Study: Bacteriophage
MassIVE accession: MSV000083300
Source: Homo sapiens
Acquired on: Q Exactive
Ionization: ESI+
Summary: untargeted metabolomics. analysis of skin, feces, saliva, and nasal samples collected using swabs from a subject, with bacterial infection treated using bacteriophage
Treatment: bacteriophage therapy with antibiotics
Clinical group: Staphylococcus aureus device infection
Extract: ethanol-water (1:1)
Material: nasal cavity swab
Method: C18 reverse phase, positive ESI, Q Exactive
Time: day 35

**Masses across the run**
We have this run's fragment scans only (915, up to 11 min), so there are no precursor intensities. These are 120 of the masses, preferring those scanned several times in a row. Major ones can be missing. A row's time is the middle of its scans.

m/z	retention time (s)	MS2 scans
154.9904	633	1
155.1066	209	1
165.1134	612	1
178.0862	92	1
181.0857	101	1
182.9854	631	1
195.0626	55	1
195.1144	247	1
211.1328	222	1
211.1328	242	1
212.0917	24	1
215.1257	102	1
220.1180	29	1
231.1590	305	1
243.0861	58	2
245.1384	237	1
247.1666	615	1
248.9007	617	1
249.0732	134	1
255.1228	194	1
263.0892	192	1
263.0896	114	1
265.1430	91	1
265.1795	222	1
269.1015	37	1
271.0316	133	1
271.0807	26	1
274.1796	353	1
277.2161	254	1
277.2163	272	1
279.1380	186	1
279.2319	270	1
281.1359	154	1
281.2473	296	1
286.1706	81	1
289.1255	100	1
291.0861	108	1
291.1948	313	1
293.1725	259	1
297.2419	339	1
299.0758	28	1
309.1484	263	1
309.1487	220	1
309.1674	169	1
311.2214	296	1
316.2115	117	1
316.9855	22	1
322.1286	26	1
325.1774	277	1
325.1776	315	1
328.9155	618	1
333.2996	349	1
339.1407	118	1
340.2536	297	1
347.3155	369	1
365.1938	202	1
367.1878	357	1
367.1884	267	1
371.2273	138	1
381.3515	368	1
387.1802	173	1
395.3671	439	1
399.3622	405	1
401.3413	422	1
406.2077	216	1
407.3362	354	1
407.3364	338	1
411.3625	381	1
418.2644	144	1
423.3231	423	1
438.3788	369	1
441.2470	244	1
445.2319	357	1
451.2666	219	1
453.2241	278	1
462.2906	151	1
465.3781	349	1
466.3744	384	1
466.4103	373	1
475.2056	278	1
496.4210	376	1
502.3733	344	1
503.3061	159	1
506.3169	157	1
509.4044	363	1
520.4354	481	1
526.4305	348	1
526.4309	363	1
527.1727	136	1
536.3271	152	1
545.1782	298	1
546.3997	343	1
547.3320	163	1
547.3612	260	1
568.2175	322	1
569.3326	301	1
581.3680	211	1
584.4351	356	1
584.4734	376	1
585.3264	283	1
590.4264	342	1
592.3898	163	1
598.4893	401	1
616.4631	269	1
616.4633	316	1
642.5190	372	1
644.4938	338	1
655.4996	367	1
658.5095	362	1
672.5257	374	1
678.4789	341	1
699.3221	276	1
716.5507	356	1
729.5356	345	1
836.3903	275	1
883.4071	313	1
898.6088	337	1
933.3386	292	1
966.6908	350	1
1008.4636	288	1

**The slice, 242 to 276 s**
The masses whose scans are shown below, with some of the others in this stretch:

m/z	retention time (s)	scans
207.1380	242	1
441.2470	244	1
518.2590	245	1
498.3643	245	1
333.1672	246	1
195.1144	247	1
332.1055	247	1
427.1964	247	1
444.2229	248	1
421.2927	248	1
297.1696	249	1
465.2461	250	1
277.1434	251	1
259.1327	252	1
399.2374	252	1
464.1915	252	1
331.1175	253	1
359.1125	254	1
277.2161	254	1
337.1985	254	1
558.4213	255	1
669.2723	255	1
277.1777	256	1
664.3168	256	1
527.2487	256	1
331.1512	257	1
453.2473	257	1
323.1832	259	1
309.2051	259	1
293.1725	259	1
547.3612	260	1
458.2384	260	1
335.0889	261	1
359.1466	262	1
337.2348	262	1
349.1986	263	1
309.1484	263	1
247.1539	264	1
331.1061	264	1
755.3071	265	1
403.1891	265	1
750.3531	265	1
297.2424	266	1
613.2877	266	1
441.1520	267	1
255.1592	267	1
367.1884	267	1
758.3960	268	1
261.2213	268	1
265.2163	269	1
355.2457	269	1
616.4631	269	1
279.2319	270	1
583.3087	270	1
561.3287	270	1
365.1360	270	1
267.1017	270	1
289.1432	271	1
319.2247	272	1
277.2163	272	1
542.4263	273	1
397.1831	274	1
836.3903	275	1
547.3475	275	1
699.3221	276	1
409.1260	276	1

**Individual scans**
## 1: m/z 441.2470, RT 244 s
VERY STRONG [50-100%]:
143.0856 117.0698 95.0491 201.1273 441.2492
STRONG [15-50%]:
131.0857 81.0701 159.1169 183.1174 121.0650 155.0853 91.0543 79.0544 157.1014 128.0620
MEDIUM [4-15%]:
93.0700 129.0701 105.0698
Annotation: Formula C23H36O8 ([M+H]+), rings plus double bonds: 6. No structure assigned.
Peaks:
  441.2492 C23H37O8+ precursor
  201.1273 C14H17O+
  183.1174 C14H15+
  159.1169 C12H15+
  157.1014 C12H13+
  155.0853 C12H11+
  143.0856 C11H11+
  131.0857 C10H11+
  129.0701 C10H9+
  128.0620 C10H8+•
  121.0650 C8H9O+
  117.0698 C9H9+
  105.0698 C8H9+
  95.0491 C6H7O+
  93.0700 C7H9+
  91.0543 C7H7+
  81.0701 C6H9+
  79.0544 C6H7+

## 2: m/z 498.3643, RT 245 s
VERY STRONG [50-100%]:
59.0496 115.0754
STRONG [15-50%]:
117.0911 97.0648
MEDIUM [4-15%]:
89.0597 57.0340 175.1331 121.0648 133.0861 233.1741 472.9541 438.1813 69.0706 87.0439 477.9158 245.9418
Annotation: Ion C24H52NO9+, likely [M+NH4]+ of C24H48O9; structure open. Estimated probability 0.86. Likely class: Organooxygen compounds.
Peaks:
  233.1741 C12H25O4+
  175.1331 C9H19O3+
  133.0861 C6H13O3+
  121.0648 C8H9O+
  117.0911 C6H13O2+
  115.0754 C6H11O2+
  97.0648 C6H9O+
  89.0597 C4H9O2+
  87.0439 C4H7O2+
  69.0706 C5H9+
  59.0496 C3H7O+
  57.0340 C3H5O+

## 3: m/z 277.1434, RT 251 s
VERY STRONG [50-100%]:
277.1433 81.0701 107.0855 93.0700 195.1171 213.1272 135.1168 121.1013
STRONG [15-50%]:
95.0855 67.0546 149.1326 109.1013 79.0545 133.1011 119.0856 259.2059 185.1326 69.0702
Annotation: Tentative composition C16H21O4+. Estimated probability 0.84.
Peaks:
  277.1433 C16H21O4+ precursor
  213.1272 C15H17O+ (loss of CH2O2 + H2O)
  195.1171 C15H15+
  185.1326 C14H17+ (loss of C2H4O4)
  149.1326 C11H17+
  135.1168 C10H15+
  133.1011 C10H13+
  121.1013 C9H13+
  119.0856 C9H11+
  109.1013 C8H13+
  107.0855 C8H11+
  95.0855 C7H11+
  93.0700 C7H9+
  81.0701 C6H9+
  79.0545 C6H7+
  69.0702 C5H9+
  67.0546 C5H7+

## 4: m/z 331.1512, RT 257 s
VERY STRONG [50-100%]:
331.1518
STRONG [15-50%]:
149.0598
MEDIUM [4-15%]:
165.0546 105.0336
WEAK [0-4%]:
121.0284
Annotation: Tentative composition C17H24NaO5+. This scan alone may not settle the call. Estimated probability 0.81.
Peaks:
  331.1518 C17H24NaO5+ precursor
  165.0546 C9H9O3+
  149.0598 C9H9O2+
  121.0284 C7H5O2+
  105.0336 C7H5O+

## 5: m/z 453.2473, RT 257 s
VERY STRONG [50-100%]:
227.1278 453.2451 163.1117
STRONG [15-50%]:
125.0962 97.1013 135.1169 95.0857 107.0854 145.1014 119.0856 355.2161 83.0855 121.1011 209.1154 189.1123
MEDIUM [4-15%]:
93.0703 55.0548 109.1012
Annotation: The ion at 227.1278 would be the monomer if this is a proton-bound dimer. By mass alone: 163.1117 C11H15O+, 145.1014 C11H13+, 135.1169 C10H15+, 125.0962 C8H13O+, 121.1011 C9H13+, 119.0856 C9H11+, 109.1012 C8H13+, 107.0854 C8H11+, 97.1013 C7H13+, 95.0857 C7H11+, 93.0703 C7H9+, 83.0855 C6H11+. Formula candidates: C24H37O8+ 0.37.

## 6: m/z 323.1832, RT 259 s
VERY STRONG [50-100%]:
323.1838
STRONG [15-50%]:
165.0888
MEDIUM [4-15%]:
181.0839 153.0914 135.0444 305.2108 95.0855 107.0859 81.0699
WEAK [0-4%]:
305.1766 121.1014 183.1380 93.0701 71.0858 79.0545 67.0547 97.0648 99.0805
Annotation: By mass alone: 153.0914 C9H13O2+, 121.1014 C9H13+, 107.0859 C8H11+, 99.0805 C6H11O+, 97.0648 C6H9O+, 95.0855 C7H11+, 93.0701 C7H9+, 81.0699 C6H9+, 79.0545 C6H7+, 71.0858 C5H11+, 67.0547 C5H7+.

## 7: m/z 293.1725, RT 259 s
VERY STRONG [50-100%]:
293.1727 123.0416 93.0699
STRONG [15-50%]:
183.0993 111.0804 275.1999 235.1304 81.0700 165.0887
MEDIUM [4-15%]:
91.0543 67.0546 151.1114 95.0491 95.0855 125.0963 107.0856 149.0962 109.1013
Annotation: Ion C15H26NaO4+, likely [M+Na]+ of C15H26O4; structure open. This scan alone may not settle the call. Estimated probability 0.70.
Peaks:
  293.1727 C15H26NaO4+ precursor
  235.1304 C12H20NaO3+ (loss of C3H6O)
  183.0993 C8H16NaO3+
  165.0887 C8H14NaO2+
  151.1114 C10H15O+
  149.0962 C10H13O+
  125.0963 C8H13O+
  123.0416 C5H8NaO2+
  111.0804 C7H11O+
  109.1013 C8H13+
  107.0856 C8H11+
  95.0855 C7H11+
  95.0491 C6H7O+
  93.0699 C7H9+
  91.0543 C7H7+
  81.0700 C6H9+
  67.0546 C5H7+

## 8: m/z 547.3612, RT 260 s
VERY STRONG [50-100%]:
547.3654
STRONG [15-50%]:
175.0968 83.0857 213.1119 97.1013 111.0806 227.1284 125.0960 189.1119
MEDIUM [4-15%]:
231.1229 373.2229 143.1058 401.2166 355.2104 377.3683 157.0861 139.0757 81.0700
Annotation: By mass alone: 157.0861 C8H13O3+, 139.0757 C8H11O2+, 125.0960 C8H13O+, 111.0806 C7H11O+, 97.1013 C7H13+, 83.0857 C6H11+, 81.0700 C6H9+. Formula candidates: C32H51O7+ 0.14.

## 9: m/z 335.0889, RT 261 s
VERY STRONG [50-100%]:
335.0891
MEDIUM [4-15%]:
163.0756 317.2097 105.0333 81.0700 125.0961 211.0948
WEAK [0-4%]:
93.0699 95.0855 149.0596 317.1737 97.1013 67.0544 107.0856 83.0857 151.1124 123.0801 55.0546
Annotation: Ion formula C18H16NaO5+; adduct and structure open. Another ion of the same compound would help confirm this. Estimated probability 0.97.
Peaks:
  335.0891 C18H16NaO5+ precursor
  163.0756 C10H11O2+
  149.0596 C9H9O2+
  123.0801 C8H11O+
  107.0856 C8H11+
  105.0333 C7H5O+
  95.0855 C7H11+
  93.0699 C7H9+
  83.0857 C6H11+
  81.0700 C6H9+
  67.0544 C5H7+
  55.0546 C4H7+

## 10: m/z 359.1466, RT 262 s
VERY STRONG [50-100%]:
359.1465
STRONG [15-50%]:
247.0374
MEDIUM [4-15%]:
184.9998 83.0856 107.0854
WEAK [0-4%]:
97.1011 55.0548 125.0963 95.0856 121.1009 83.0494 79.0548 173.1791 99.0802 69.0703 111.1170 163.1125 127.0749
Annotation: Ion C18H24NaO6+, likely [M+Na]+ of C18H24O6; structure open. This scan alone may not settle the call. Estimated probability 0.71.
Peaks:
  359.1465 C18H24NaO6+ precursor
  163.1125 C11H15O+
  127.0749 C7H11O2+
  125.0963 C8H13O+
  121.1009 C9H13+
  111.1170 C8H15+
  107.0854 C8H11+
  99.0802 C6H11O+
  97.1011 C7H13+
  95.0856 C7H11+
  83.0856 C6H11+
  83.0494 C5H7O+
  79.0548 C6H7+
  69.0703 C5H9+
  55.0548 C4H7+

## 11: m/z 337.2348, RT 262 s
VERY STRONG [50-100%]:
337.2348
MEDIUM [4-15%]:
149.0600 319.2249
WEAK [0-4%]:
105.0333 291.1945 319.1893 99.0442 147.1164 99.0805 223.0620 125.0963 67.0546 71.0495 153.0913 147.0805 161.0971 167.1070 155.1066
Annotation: Tentative composition C18H34NaO4+. Estimated probability 0.59.
Peaks:
  337.2348 C18H34NaO4+ precursor
  319.2249 C18H32NaO3+ (loss of H2O)
  167.1070 C10H15O2+
  161.0971 C11H13O+
  155.1066 C9H15O2+
  153.0913 C9H13O2+
  147.1164 C11H15+
  147.0805 C10H11O+
  125.0963 C8H13O+
  105.0333 C7H5O+
  99.0805 C6H11O+
  99.0442 C5H7O2+
  71.0495 C4H7O+
  67.0546 C5H7+

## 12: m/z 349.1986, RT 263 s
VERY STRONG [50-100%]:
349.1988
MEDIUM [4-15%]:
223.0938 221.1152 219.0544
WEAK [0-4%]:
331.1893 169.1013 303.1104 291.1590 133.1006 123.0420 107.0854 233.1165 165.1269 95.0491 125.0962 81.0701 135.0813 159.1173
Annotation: Tentative composition C18H30NaO5+. Estimated probability 0.61.
Peaks:
  349.1988 C18H30NaO5+ precursor
  223.0938 C10H16NaO4+
  221.1152 C11H18NaO3+
  169.1013 C13H13+
  165.1269 C11H17O+
  159.1173 C12H15+
  135.0813 C9H11O+
  133.1006 C10H13+
  125.0962 C8H13O+
  123.0420 C5H8NaO2+
  107.0854 C8H11+
  95.0491 C6H7O+
  81.0701 C6H9+

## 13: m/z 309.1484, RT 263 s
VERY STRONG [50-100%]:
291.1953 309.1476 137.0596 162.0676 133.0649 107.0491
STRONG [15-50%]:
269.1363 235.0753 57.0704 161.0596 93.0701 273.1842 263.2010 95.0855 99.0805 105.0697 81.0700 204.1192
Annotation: Tentative composition C20H21O3+. Estimated probability 0.81.
Ranked candidates for C20H22O4 [M+H-H2O]+:
  Galeon, COc1cc2ccc1Oc1cc(ccc1O)CCC(=O)CCCC2 (0.10)
  not listed (0.90)
Peaks:
  309.1476 C20H21O3+ precursor
  235.0753 C16H11O2+ (loss of C4H10O)
  162.0676 C10H10O2+•
  161.0596 C10H9O2+
  137.0596 C8H9O2+
  133.0649 C9H9O+
  107.0491 C7H7O+
  105.0697 C8H9+
  99.0805 C6H11O+
  95.0855 C7H11+
  93.0701 C7H9+
  81.0700 C6H9+
  57.0704 C4H9+

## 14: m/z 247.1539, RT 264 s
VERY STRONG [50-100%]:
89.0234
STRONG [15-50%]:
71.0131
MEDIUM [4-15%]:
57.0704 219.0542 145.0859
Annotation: [M+H]+ of C12H22O5; best candidate, uncertain: dibutyl (s)-malate, CCCCOC(=O)CC(O)C(=O)OCCCC. Estimated probability 0.56. Likely class: Hydroxy acids and derivatives.
Ranked candidates for C12H22O5 [M+H]+:
  dibutyl (s)-malate, CCCCOC(=O)CC(O)C(=O)OCCCC (0.56)
  not listed (0.44)
Peaks:
  145.0859 C7H13O3+
  89.0234 C3H5O3+
  71.0131 C3H3O2+
  57.0704 C4H9+

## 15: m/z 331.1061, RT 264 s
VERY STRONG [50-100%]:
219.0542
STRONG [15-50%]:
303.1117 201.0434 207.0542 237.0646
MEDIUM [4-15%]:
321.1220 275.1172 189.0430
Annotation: Likely metal adduct ion. Estimated probability 0.88.

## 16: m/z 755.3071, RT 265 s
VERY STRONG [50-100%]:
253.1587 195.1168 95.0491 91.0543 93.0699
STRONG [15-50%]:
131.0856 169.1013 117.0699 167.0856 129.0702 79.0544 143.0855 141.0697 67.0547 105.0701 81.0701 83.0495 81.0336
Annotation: Tentative composition C34H52NaO17+. Another ion of the same compound would help confirm this. Estimated probability 0.70.
Peaks:
  253.1587 C18H21O+
  195.1168 C15H15+
  169.1013 C13H13+
  167.0856 C13H11+
  143.0855 C11H11+
  141.0697 C11H9+
  131.0856 C10H11+
  129.0702 C10H9+
  117.0699 C9H9+
  105.0701 C8H9+
  95.0491 C6H7O+
  93.0699 C7H9+
  91.0543 C7H7+
  83.0495 C5H7O+
  81.0701 C6H9+
  81.0336 C5H5O+
  79.0544 C6H7+
  67.0547 C5H7+

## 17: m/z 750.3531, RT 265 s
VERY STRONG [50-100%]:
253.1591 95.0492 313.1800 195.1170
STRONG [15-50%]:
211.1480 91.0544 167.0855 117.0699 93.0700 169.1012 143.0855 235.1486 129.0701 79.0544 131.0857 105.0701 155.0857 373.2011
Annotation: Ion C34H56NO17+, likely [M+NH4]+ of C34H52O17; structure open. Estimated probability 0.75.
Peaks:
  373.2011 C22H29O5+
  313.1800 C20H25O3+
  253.1591 C18H21O+
  235.1486 C18H19+
  211.1480 C16H19+
  195.1170 C15H15+
  169.1012 C13H13+
  167.0855 C13H11+
  155.0857 C12H11+
  143.0855 C11H11+
  131.0857 C10H11+
  129.0701 C10H9+
  117.0699 C9H9+
  105.0701 C8H9+
  95.0492 C6H7O+
  93.0700 C7H9+
  91.0544 C7H7+
  79.0544 C6H7+

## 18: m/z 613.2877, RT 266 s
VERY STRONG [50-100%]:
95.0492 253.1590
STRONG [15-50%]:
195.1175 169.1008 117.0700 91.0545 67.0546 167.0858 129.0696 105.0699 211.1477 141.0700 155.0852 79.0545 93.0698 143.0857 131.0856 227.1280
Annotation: By mass alone: 169.1008 C13H13+, 167.0858 C13H11+, 155.0852 C12H11+, 143.0857 C11H11+, 141.0700 C11H9+, 131.0856 C10H11+, 129.0696 C10H9+, 117.0700 C9H9+, 105.0699 C8H9+, 95.0492 C6H7O+, 93.0698 C7H9+, 91.0545 C7H7+, 79.0545 C6H7+, 67.0546 C5H7+. Often a marker: 91.0545 (benzyl or tropylium); isomers are possible.

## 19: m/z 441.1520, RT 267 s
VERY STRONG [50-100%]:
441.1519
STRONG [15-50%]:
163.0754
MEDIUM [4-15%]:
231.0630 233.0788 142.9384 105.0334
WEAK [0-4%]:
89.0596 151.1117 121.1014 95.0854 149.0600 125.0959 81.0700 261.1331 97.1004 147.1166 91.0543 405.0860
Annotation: Ion C22H26NaO8+, likely [M+Na]+ of C22H26O8; structure open. Estimated probability 0.83.
Peaks:
  441.1519 C22H26NaO8+ precursor
  261.1331 C12H21O6+
  233.0788 C11H14NaO4+
  231.0630 C11H12NaO4+
  163.0754 C10H11O2+
  151.1117 C10H15O+
  149.0600 C9H9O2+
  147.1166 C11H15+
  125.0959 C8H13O+
  121.1014 C9H13+
  105.0334 C7H5O+
  97.1004 C7H13+
  95.0854 C7H11+
  91.0543 C7H7+
  89.0596 C4H9O2+
  81.0700 C6H9+

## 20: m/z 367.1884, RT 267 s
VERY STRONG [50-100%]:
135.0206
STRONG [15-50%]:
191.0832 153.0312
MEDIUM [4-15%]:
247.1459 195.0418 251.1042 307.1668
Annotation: Ion C16H32O7P+, likely [M+H]+ of C16H31O7P; structure open. Another ion of the same compound would help confirm this. Estimated probability 0.85.
Peaks:
  307.1668 C14H28O5P+ (loss of C2H4O2)
  251.1042 C10H20O5P+
  247.1459 C12H24O3P+
  195.0418 C6H12O5P+
  191.0832 C8H16O3P+
  153.0312 C4H10O4P+
  135.0206 C4H8O3P+

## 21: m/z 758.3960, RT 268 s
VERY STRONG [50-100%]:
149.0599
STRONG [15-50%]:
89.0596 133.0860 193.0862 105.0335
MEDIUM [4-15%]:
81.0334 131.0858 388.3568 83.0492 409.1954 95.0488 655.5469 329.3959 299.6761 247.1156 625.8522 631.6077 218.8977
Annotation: By mass alone: 133.0860 C6H13O3+, 131.0858 C10H11+, 95.0488 C6H7O+, 89.0596 C4H9O2+, 83.0492 C5H7O+, 81.0334 C5H5O+. Often a marker: 133.0860 (polyethylene glycol unit), 89.0596 (polyethylene glycol unit); isomers are possible. Formula candidates: C37H60NO15+ 0.43.

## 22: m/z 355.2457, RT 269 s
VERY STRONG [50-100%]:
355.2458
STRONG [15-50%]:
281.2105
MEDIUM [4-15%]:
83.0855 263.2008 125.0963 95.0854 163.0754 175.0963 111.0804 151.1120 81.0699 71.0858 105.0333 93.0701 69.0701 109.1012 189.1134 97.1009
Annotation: Tentative composition C18H36NaO5+. Another ion of the same compound would help confirm this. Estimated probability 0.77.
Peaks:
  355.2458 C18H36NaO5+ precursor
  281.2105 C17H29O3+
  263.2008 C17H27O2+
  175.0963 C8H15O4+
  151.1120 C10H15O+
  125.0963 C8H13O+
  111.0804 C7H11O+
  109.1012 C8H13+
  105.0333 C7H5O+
  97.1009 C7H13+
  95.0854 C7H11+
  93.0701 C7H9+
  83.0855 C6H11+
  81.0699 C6H9+
  71.0858 C5H11+
  69.0701 C5H9+

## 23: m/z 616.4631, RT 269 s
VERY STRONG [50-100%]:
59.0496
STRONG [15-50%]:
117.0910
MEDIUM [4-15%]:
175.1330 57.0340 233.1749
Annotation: Likely PPG (10), CC(O)COC(C)COC(C)COC(C)COC(C)COC(C)COC(C)COC(C)COC(C)COC(C)CO (C30H62O11, [M+NH4]+). Estimated probability 0.81. Likely class: Organooxygen compounds.
Ranked candidates for C30H62O11 [M+NH4]+:
  PPG (10), CC(O)COC(C)COC(C)COC(C)COC(C)COC(C)COC(C)COC(C)COC(C)COC(C)CO (0.81)
  CC(O)COC(C)COC(C)COC(C)COC(C)COCC(C)OCC(C)OCC(C)OCC(C)OCC(C)O (0.06)
  not listed (0.13)
Peaks:
  233.1749 C12H25O4+
  175.1330 C9H19O3+
  117.0910 C6H13O2+
  59.0496 C3H7O+
  57.0340 C3H5O+

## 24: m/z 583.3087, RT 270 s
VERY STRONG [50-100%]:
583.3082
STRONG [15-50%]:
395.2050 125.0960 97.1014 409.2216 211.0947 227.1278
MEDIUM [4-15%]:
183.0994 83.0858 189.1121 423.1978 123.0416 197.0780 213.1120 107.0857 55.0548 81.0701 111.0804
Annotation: Tentative composition C28H48NaO11+. Estimated probability 0.51.
Peaks:
  583.3082 C28H48NaO11+ precursor
  423.1978 C20H32NaO8+
  409.2216 C22H33O7+
  395.2050 C19H32NaO7+
  227.1278 C12H19O4+
  213.1120 C11H17O4+
  211.0947 C9H16NaO4+
  197.0780 C8H14NaO4+
  189.1121 C9H17O4+
  183.0994 C8H16NaO3+
  125.0960 C8H13O+
  123.0416 C5H8NaO2+
  111.0804 C7H11O+
  107.0857 C8H11+
  97.1014 C7H13+
  83.0858 C6H11+
  81.0701 C6H9+
  55.0548 C4H7+

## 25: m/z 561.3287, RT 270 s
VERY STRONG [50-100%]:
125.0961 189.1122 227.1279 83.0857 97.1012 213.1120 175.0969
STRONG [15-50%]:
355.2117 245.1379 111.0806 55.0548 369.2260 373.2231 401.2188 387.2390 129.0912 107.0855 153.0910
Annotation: Tentative composition C28H49O11+.
Peaks:
  387.2390 C20H35O7+
  373.2231 C19H33O7+
  355.2117 C19H31O6+
  245.1379 C12H21O5+
  227.1279 C12H19O4+
  213.1120 C11H17O4+
  189.1122 C9H17O4+
  175.0969 C8H15O4+
  153.0910 C9H13O2+
  129.0912 C7H13O2+
  125.0961 C8H13O+
  111.0806 C7H11O+
  107.0855 C8H11+
  97.1012 C7H13+
  83.0857 C6H11+
  55.0548 C4H7+

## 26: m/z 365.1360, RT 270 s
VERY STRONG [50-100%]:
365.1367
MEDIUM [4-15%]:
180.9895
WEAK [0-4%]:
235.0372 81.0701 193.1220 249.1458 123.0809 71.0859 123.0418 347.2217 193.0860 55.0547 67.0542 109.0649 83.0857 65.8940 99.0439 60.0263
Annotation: Tentative composition C20H22NaO5+. Estimated probability 0.66.
Ranked candidates for C20H22O5 [M+Na]+:
  2-(3,4-dipropoxybenzoyl)benzoic acid, CCCOc1ccc(C(=O)c2ccccc2C(=O)O)cc1OCCC (0.13)
  CC(CCCCOc1ccc(C(=O)c2ccccc2)c(O)c1)C(=O)O (in silico) (0.09)
  not listed (0.78)
Peaks:
  365.1367 C20H22NaO5+ precursor
  235.0372 C13H8NaO3+
  193.1220 C12H17O2+
  193.0860 C11H13O3+
  123.0809 C8H11O+
  123.0418 C5H8NaO2+
  109.0649 C7H9O+
  99.0439 C5H7O2+
  83.0857 C6H11+
  81.0701 C6H9+
  71.0859 C5H11+
  67.0542 C5H7+
  55.0547 C4H7+

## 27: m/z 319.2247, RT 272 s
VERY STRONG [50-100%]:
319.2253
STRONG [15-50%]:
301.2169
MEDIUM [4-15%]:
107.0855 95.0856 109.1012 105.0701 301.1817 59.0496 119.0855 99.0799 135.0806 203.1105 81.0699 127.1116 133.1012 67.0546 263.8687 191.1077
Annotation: Ion formula C18H32NaO3+; adduct and structure open. Another ion of the same compound would help confirm this. Estimated probability 0.90.
Peaks:
  319.2253 C18H32NaO3+ precursor
  135.0806 C9H11O+
  133.1012 C10H13+
  127.1116 C8H15O+
  119.0855 C9H11+
  109.1012 C8H13+
  107.0855 C8H11+
  105.0701 C8H9+
  99.0799 C6H11O+
  95.0856 C7H11+
  81.0699 C6H9+
  67.0546 C5H7+
  59.0496 C3H7O+

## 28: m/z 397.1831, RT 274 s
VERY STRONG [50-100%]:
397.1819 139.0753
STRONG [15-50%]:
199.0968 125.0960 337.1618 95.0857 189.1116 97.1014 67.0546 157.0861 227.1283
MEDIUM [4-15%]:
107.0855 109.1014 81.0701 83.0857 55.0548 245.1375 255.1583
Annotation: Ion formula C18H30NaO8+; adduct and structure open. Estimated probability 0.96.
Peaks:
  397.1819 C18H30NaO8+ precursor
  337.1618 C16H26NaO6+ (loss of C2H4O2)
  255.1583 C14H23O4+
  245.1375 C12H21O5+
  227.1283 C12H19O4+
  199.0968 C10H15O4+
  189.1116 C9H17O4+
  157.0861 C8H13O3+
  139.0753 C8H11O2+
  125.0960 C8H13O+
  109.1014 C8H13+
  107.0855 C8H11+
  97.1014 C7H13+
  95.0857 C7H11+
  83.0857 C6H11+
  81.0701 C6H9+
  67.0546 C5H7+
  55.0548 C4H7+

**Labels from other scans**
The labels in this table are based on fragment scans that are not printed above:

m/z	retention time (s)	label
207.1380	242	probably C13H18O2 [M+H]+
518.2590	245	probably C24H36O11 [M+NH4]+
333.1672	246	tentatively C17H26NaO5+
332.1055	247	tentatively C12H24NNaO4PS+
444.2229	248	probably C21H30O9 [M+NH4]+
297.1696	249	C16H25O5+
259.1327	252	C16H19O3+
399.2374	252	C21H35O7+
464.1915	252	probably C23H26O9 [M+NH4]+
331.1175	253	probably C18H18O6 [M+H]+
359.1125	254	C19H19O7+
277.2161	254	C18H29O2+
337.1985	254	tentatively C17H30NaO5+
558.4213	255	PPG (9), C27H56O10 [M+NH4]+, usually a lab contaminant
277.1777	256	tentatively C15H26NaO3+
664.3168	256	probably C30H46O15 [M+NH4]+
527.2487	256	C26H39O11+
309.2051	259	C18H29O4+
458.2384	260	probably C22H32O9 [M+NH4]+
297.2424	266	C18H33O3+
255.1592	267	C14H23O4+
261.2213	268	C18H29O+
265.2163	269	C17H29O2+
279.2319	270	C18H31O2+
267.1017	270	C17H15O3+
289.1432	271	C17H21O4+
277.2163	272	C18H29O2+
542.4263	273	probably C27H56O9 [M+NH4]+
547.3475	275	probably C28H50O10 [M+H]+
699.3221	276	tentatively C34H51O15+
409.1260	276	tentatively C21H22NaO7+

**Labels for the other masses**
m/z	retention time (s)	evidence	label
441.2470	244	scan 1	probably C23H36O8 [M+H]+
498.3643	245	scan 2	probably C24H48O9 [M+NH4]+
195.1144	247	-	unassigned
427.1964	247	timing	probably [M+H]+ of the molecule that gives 444.2229 (C21H30O9)
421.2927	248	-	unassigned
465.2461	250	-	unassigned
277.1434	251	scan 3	tentatively C16H21O4+
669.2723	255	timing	probably [M+Na]+ of the molecule that gives 664.3168 (C30H46O15)
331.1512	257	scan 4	tentatively C17H24NaO5+
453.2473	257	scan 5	unassigned
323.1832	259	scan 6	unassigned
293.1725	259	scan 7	probably C15H26O4 [M+Na]+
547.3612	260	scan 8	unassigned
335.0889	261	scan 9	probably C18H16NaO5+
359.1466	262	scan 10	probably C18H24O6 [M+Na]+
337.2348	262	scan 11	tentatively C18H34NaO4+
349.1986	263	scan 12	tentatively C18H30NaO5+
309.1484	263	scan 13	tentatively C20H21O3+
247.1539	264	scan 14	tentatively dibutyl (s)-malate, C12H22O5 [M+H]+, usually a lab contaminant
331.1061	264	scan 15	probably a metal adduct ion
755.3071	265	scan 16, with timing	probably [M+Na]+ of the molecule that gives 750.3531 (C34H52O17)
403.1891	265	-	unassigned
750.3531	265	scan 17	probably C34H52O17 [M+NH4]+
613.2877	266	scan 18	unassigned
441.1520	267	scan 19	probably C22H26O8 [M+Na]+
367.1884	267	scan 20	probably C16H31O7P [M+H]+
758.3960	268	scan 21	unassigned
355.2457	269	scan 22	tentatively C18H36NaO5+
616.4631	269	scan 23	likely PPG (10), C30H62O11 [M+NH4]+, usually a lab contaminant
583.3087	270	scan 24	tentatively C28H48NaO11+
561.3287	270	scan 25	tentatively C28H49O11+
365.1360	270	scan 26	tentatively C20H22NaO5+
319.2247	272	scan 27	probably C18H32NaO3+
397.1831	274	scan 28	C18H30NaO8+
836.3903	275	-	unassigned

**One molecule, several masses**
- At 248 s, 2 masses probably come from one molecule, C21H30O9: 444.2229 [M+NH4]+ and 427.1964 [M+H]+.
- At 256 s, 2 masses probably come from one molecule, C30H46O15: 664.3168 [M+NH4]+ and 669.2723 [M+Na]+.
- At 265 s, 2 masses probably come from one molecule, C34H52O17: 750.3531 [M+NH4]+ and 755.3071 [M+Na]+.